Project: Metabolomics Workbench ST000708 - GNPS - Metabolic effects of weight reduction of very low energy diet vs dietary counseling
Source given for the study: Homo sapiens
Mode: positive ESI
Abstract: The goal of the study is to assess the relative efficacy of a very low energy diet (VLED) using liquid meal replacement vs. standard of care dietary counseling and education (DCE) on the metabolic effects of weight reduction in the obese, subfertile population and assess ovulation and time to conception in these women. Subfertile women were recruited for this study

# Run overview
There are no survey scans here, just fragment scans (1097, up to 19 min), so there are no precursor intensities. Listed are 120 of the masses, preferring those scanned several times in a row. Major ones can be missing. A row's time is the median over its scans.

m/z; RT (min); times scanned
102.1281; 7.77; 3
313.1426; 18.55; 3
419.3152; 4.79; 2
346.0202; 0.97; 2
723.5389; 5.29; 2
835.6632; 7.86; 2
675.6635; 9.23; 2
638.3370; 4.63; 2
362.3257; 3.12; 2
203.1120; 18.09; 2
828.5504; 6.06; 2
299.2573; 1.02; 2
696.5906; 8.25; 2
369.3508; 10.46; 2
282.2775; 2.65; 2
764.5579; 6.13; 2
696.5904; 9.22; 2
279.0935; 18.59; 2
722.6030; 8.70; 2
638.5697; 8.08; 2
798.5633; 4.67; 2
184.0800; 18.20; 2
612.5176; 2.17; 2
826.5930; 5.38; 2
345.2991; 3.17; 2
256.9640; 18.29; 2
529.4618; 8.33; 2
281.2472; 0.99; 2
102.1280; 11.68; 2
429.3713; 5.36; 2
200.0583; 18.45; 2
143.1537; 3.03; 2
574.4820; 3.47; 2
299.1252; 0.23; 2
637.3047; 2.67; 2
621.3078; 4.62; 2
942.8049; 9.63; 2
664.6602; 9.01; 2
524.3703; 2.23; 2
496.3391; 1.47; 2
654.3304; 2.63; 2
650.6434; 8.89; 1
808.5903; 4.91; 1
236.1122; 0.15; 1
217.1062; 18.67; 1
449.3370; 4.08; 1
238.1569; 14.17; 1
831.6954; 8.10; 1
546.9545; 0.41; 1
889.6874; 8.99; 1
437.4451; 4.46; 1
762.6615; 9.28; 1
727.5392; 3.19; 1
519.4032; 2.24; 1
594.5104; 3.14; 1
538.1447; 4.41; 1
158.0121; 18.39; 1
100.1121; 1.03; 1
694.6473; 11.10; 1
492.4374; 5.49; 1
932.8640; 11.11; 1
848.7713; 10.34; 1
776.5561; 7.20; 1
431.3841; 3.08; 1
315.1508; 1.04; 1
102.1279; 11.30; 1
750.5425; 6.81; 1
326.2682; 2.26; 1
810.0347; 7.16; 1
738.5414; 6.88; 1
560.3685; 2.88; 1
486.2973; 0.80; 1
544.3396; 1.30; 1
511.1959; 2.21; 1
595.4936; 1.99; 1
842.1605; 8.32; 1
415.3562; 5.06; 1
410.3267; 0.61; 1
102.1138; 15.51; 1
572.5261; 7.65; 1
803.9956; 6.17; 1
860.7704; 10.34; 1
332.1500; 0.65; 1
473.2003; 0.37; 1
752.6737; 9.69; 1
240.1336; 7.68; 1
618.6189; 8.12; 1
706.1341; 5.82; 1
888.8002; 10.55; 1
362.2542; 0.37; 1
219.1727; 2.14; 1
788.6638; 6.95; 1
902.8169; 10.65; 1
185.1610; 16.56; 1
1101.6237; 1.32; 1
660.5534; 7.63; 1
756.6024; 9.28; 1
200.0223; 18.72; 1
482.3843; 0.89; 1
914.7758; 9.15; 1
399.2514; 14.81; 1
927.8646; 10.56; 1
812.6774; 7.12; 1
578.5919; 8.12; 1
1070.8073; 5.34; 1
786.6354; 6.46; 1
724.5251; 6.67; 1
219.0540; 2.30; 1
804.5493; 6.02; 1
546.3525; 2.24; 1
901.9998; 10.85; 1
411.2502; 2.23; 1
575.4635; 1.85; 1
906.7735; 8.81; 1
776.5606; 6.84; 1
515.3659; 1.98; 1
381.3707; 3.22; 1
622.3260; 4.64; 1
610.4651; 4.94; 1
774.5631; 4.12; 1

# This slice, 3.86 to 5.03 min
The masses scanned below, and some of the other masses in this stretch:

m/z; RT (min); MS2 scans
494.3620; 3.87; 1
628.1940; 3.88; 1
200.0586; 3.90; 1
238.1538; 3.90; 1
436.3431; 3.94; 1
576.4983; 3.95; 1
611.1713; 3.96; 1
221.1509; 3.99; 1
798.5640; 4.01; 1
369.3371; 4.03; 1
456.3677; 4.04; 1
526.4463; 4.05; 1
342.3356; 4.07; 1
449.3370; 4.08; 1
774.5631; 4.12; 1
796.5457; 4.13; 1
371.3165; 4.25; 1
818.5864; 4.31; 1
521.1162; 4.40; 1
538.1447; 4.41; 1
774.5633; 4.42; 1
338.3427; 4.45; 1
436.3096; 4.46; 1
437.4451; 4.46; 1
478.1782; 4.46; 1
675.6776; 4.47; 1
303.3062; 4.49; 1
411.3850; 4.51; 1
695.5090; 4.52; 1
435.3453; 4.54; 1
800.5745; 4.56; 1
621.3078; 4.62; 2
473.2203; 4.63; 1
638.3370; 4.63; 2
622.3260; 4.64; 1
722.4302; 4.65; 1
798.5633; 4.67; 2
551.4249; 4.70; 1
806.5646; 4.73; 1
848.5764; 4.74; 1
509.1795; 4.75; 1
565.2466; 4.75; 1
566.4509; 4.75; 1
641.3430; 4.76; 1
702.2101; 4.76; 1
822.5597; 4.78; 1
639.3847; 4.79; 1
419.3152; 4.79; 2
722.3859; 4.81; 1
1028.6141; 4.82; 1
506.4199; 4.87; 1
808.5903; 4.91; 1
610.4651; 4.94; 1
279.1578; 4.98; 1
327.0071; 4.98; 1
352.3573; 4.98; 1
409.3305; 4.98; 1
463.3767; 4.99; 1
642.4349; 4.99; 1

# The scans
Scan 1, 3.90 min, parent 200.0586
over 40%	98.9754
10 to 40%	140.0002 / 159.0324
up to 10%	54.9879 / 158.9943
Reads as calcium adduct ion (CaC7H14NO3+). (p = 0.58)

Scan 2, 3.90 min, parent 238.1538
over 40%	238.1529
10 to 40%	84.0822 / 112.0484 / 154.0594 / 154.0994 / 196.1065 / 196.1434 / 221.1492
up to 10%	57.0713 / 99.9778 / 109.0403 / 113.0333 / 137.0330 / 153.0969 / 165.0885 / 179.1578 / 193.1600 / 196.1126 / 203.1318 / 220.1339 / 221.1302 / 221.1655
Neutral losses: C2H2O to 196.1434, C3H6 to 196.1065. By mass alone: 113.0333 C4H5N2O2+.

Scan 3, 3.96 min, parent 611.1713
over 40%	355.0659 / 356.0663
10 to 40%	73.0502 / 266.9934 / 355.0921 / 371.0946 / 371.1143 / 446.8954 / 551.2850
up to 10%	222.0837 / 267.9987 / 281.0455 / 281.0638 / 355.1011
Reads as siloxane background ion. A better scan would help confirm this. (p = 0.90)

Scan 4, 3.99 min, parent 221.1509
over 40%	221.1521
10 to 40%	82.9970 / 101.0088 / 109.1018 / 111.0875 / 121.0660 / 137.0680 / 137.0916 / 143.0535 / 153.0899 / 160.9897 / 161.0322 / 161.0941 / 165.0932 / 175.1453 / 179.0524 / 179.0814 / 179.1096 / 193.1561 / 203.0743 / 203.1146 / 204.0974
Neutral losses: CO to 193.1561, CH2O2 to 175.1453. Best ion formula, uncertain: C12H22NaO2+.

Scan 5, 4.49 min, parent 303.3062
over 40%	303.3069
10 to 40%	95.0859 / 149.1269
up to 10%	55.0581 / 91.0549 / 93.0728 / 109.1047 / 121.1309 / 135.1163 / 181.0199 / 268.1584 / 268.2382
By mass alone: 135.1163 C10H15+, 95.0859 C7H11+, 91.0549 C7H7+. Commonly read as 91.0549 (benzyl or tropylium), though other structures fit.

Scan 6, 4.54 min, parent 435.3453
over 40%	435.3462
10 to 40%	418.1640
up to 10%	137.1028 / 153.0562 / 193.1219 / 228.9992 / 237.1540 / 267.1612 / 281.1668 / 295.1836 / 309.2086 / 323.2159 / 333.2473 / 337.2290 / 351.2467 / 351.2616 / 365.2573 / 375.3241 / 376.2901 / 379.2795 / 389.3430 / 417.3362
Neutral losses: H2O to 417.3362, C2H4O2 to 375.3241. Best ion formula, uncertain: C27H47O4+. A better scan would help confirm this.

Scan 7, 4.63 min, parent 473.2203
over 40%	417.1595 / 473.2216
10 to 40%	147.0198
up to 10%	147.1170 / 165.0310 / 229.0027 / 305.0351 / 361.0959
Neutral losses: C4H8 to 417.1595. Formula candidates: C23H39O6P2+ 0.27.

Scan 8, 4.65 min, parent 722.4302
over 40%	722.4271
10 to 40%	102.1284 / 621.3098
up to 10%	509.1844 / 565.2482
By mass alone: 102.1284 C6H16N+. Formula candidates: C35H64NO14+ 0.16.

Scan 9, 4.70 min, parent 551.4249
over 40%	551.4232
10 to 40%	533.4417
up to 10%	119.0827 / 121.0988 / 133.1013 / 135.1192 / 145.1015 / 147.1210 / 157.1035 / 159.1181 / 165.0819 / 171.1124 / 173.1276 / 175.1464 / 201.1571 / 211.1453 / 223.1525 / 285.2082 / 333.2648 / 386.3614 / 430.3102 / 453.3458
Peaks explained: 145.1015 C11H13+, 133.1013 C10H13+. Ion formula C40H55O+; adduct and structure open.

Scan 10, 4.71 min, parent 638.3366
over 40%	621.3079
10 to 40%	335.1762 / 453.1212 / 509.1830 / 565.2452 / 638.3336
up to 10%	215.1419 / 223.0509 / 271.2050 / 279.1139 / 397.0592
Neutral losses: NH3 to 621.3079. Fragments: 621.3079 C33H51O7P2+, 565.2452 C29H43O7P2+, 509.1830 C25H35O7P2+. Best ion formula, uncertain: C33H54NO7P2+. (p = 0.59).
Candidates for C33H50O7P2 [M+NH4]+, with the chance of each:
- CC(C)(C)c1ccc(OP2OCC3(CO2)COP(=O)(Oc2ccc(C(C)(C)C)cc2C(C)(C)C)OC3)c(C(C)(C)C)c1 0.39
- not listed 0.61

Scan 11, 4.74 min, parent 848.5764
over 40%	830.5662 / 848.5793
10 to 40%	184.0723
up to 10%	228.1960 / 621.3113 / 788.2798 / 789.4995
Neutral losses: H2O to 830.5662. Fragments: 830.5662 C48H81NO8P+, 789.4995 C45H74O9P+, 228.1960 C13H26NO2+, 184.0723 C5H15NO4P+. Probably PC 40:7;O, C48H82NO9P, as [M+H]+. (p = 0.84)

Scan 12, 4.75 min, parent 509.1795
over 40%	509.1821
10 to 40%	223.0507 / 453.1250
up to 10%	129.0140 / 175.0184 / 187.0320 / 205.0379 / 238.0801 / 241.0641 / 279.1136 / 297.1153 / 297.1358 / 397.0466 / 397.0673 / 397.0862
Reads as metal adduct ion. (p = 0.66)

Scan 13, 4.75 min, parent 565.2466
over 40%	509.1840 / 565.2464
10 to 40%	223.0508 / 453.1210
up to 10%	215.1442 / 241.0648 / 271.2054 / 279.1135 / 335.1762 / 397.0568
Neutral losses: C4H8 to 509.1840. Fragment formulas: 509.1840 C25H35O7P2+, 453.1210 C21H27O7P2+, 271.2054 C19H27O+, 223.0508 C11H12O3P+. Best ion formula, uncertain: C29H43O7P2+. (p = 0.58)

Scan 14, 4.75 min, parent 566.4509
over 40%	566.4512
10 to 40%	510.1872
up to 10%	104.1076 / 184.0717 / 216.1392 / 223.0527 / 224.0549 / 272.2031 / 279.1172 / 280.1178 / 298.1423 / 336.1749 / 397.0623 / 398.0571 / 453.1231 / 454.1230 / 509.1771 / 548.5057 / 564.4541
Best ion formula, uncertain: C30H65NO6P+. A better scan would help confirm this.

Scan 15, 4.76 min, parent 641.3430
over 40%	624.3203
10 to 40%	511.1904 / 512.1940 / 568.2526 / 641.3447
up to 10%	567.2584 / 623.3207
Formula candidates: C36H53N2O4S2+ 0.20.

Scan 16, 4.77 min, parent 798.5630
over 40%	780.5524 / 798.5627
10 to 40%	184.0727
Neutral losses: H2O to 780.5524. Assigned ions: 780.5524 C44H79NO8P+, 184.0727 C5H15NO4P+. Likely formula C44H80NO9P ([M+H]+, ion C44H81NO9P+). (p = 0.73)

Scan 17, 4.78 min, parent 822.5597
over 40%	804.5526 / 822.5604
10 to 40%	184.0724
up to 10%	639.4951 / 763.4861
Neutral losses: H2O to 804.5526, C3H9N to 763.4861. Fragment formulas: 804.5526 C46H79NO8P+, 763.4861 C43H72O9P+, 184.0724 C5H15NO4P+. Probably PC 38:6;O, C46H80NO9P, as [M+H]+. (p = 0.83)

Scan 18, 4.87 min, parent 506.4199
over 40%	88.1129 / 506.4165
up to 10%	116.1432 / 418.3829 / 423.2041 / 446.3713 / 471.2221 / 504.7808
By mass alone: 88.1129 C5H14N+. Formula candidates: C31H56NO4+ 0.24.

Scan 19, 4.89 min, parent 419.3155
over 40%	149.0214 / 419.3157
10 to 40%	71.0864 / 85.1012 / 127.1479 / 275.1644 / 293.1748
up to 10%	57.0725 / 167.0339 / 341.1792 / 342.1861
Fragments: 275.1644 C17H23O3+, 71.0864 C5H11+. Ion formula C26H43O4+; adduct and structure open.

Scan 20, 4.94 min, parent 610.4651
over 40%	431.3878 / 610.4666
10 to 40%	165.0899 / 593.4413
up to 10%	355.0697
Neutral losses: NH3 to 593.4413. Fragments: 431.3878 C29H51O2+, 165.0899 C10H13O2+. Tentatively Cc1c(C)c2c(c(C)c1OC1OC(CO)C(O)C(O)C1O)CCC(C)(CCCC(C)CCCC(C)CCCC(C)C)O2 or a related isomer (C35H60O7, [M+NH4]+). (p = 0.68) Class: Prenol lipids.

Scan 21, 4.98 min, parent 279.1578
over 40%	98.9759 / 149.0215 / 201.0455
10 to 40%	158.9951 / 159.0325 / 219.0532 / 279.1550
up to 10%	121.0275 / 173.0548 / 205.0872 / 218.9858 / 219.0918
Reads as calcium adduct ion (CaC10H27N2O4+). (p = 0.73)

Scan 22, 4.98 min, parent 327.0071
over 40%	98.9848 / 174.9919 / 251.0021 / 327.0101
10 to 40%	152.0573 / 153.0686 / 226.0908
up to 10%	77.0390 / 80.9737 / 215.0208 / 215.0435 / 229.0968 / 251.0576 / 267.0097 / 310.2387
Ion formula C9H19Cl3O4P+; adduct and structure open. A better scan would help confirm this.

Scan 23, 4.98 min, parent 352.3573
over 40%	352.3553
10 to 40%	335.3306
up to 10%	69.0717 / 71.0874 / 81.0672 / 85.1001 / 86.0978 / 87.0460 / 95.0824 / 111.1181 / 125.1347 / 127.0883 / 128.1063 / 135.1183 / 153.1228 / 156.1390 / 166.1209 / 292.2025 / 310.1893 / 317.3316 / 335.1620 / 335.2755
Neutral losses: NH3 to 335.3306. Fragments: 335.3306 C23H43O+, 156.1390 C9H18NO+. Best ion formula, uncertain: C23H46NO+.

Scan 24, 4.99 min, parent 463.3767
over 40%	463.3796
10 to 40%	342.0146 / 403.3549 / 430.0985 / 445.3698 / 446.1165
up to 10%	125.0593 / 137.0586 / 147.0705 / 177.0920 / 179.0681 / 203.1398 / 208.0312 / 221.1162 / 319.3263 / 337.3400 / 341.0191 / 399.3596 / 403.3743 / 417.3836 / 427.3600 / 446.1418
Neutral losses: C2H4O2 to 403.3549, CH2O2 + H2O to 399.3596. Fragments: 445.3698 C29H49O3+, 403.3549 C27H47O2+, 399.3596 C28H47O+, 177.0920 C11H13O2+, 137.0586 C8H9O2+, 125.0593 C7H9O2+. Best ion formula, uncertain: C29H51O4+. (p = 0.87).
Candidates for C29H50O4 [M+H]+, with the chance of each:
- Alpha-Tocospiro A, CC(=O)C1(O)C(C)=C(C)C(=O)C12CCC(C)(CCCC(C)CCCC(C)CCCC(C)C)O2 0.34
- CC(=O)C12OC(C)(CCCC(C)CCCC(C)CCCC(C)C)CCC1(O)C(=O)C(C)=C2C 0.08
- CC1=C2CCC(C)(CCCC(C)CCCC(C)CCCC(C)C)OC23OC3(C)C(C)(O)C1=O 0.08
- not listed 0.50

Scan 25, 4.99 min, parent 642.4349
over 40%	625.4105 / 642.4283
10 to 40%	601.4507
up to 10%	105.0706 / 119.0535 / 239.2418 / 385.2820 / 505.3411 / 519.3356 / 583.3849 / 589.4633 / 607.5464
Neutral losses: NH3 to 625.4105. Assigned product ions: 625.4105 C38H57O7+, 105.0706 C8H9+. Best ion formula, uncertain: C38H60NO7+. (p = 0.51).
Candidates for C38H56O7 [M+NH4]+, with the chance of each:
- CCCCCCCCCCCCCCCC(=O)OCC(O)C1OC(c2ccc(C)cc2)OC2COC(c3ccc(C)cc3)OC21 (in silico) 0.10
- not listed 0.90

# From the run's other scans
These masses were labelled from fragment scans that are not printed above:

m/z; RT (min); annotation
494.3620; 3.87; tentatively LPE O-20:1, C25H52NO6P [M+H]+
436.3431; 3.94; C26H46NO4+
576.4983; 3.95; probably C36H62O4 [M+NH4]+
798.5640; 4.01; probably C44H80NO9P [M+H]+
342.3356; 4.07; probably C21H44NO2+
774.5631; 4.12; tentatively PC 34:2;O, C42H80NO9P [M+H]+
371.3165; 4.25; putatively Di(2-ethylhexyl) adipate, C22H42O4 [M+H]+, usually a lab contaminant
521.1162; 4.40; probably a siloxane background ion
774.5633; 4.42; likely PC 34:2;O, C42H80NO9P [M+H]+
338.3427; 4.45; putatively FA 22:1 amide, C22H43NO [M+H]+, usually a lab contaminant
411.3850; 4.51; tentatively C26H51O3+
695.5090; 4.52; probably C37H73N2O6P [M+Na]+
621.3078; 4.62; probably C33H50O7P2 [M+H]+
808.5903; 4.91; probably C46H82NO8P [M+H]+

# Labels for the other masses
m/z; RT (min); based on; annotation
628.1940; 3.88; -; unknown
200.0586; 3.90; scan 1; probably a calcium adduct ion
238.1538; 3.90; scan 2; unknown
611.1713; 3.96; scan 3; probably a siloxane background ion
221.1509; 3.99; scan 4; tentatively C12H22NaO2+
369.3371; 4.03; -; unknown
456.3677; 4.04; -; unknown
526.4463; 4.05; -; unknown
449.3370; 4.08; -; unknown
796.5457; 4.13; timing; probably [M+Na]+ of the molecule that gives 774.5631 (tentatively PC 34:2;O)
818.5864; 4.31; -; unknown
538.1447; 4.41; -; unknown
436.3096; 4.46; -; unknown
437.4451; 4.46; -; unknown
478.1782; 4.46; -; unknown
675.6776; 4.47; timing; probably [2M+H]+ of the molecule that gives 338.3427 (putatively FA 22:1 amide), usually a lab contaminant
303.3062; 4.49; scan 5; unknown
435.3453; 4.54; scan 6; tentatively C27H47O4+
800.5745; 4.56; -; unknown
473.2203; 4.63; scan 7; unknown
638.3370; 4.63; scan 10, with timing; probably [M+NH4]+ of the molecule that gives 621.3078 (C33H50O7P2)
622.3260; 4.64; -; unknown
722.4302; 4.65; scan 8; unknown
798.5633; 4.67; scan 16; probably C44H80NO9P [M+H]+
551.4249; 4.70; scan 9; probably C40H55O+
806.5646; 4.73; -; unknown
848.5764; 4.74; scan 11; likely PC 40:7;O, C48H82NO9P [M+H]+
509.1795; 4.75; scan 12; probably a metal adduct ion
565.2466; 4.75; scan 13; tentatively C29H43O7P2+
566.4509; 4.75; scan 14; tentatively C30H65NO6P+
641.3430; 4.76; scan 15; unknown
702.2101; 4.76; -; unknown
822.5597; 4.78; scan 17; likely PC 38:6;O, C46H80NO9P [M+H]+
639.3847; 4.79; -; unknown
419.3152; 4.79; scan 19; probably C26H43O4+
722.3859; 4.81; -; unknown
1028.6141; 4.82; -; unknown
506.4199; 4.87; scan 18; unknown
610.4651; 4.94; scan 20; tentatively Cc1c(C)c2c(c(C)c1OC1OC(CO)C(O)C(O)C1O)CCC(C)(CCCC(C)CCCC(C)CCCC(C)C)O2 or an isomer, C35H60O7 [M+NH4]+
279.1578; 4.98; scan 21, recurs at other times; probably a calcium adduct ion (perhaps background, or a peak's tail)
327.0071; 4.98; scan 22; probably C9H19Cl3O4P+
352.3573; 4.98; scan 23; tentatively C23H46NO+
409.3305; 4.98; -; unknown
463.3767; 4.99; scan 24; tentatively C29H51O4+
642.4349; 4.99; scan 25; tentatively C38H60NO7+

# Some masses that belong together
- At 4.12 min, 2 masses probably come from one molecule, tentatively PC 34:2;O (C42H80NO9P): 774.5631 [M+H]+ and 796.5457 [M+Na]+.
- At 4.45 min, 2 masses probably come from one molecule, putatively FA 22:1 amide (C22H43NO), usually a lab contaminant: 338.3427 [M+H]+ and 675.6776 [2M+H]+.
- At 4.62 min, 2 masses probably come from one molecule, C33H50O7P2: 621.3078 [M+H]+ and 638.3370 [M+NH4]+.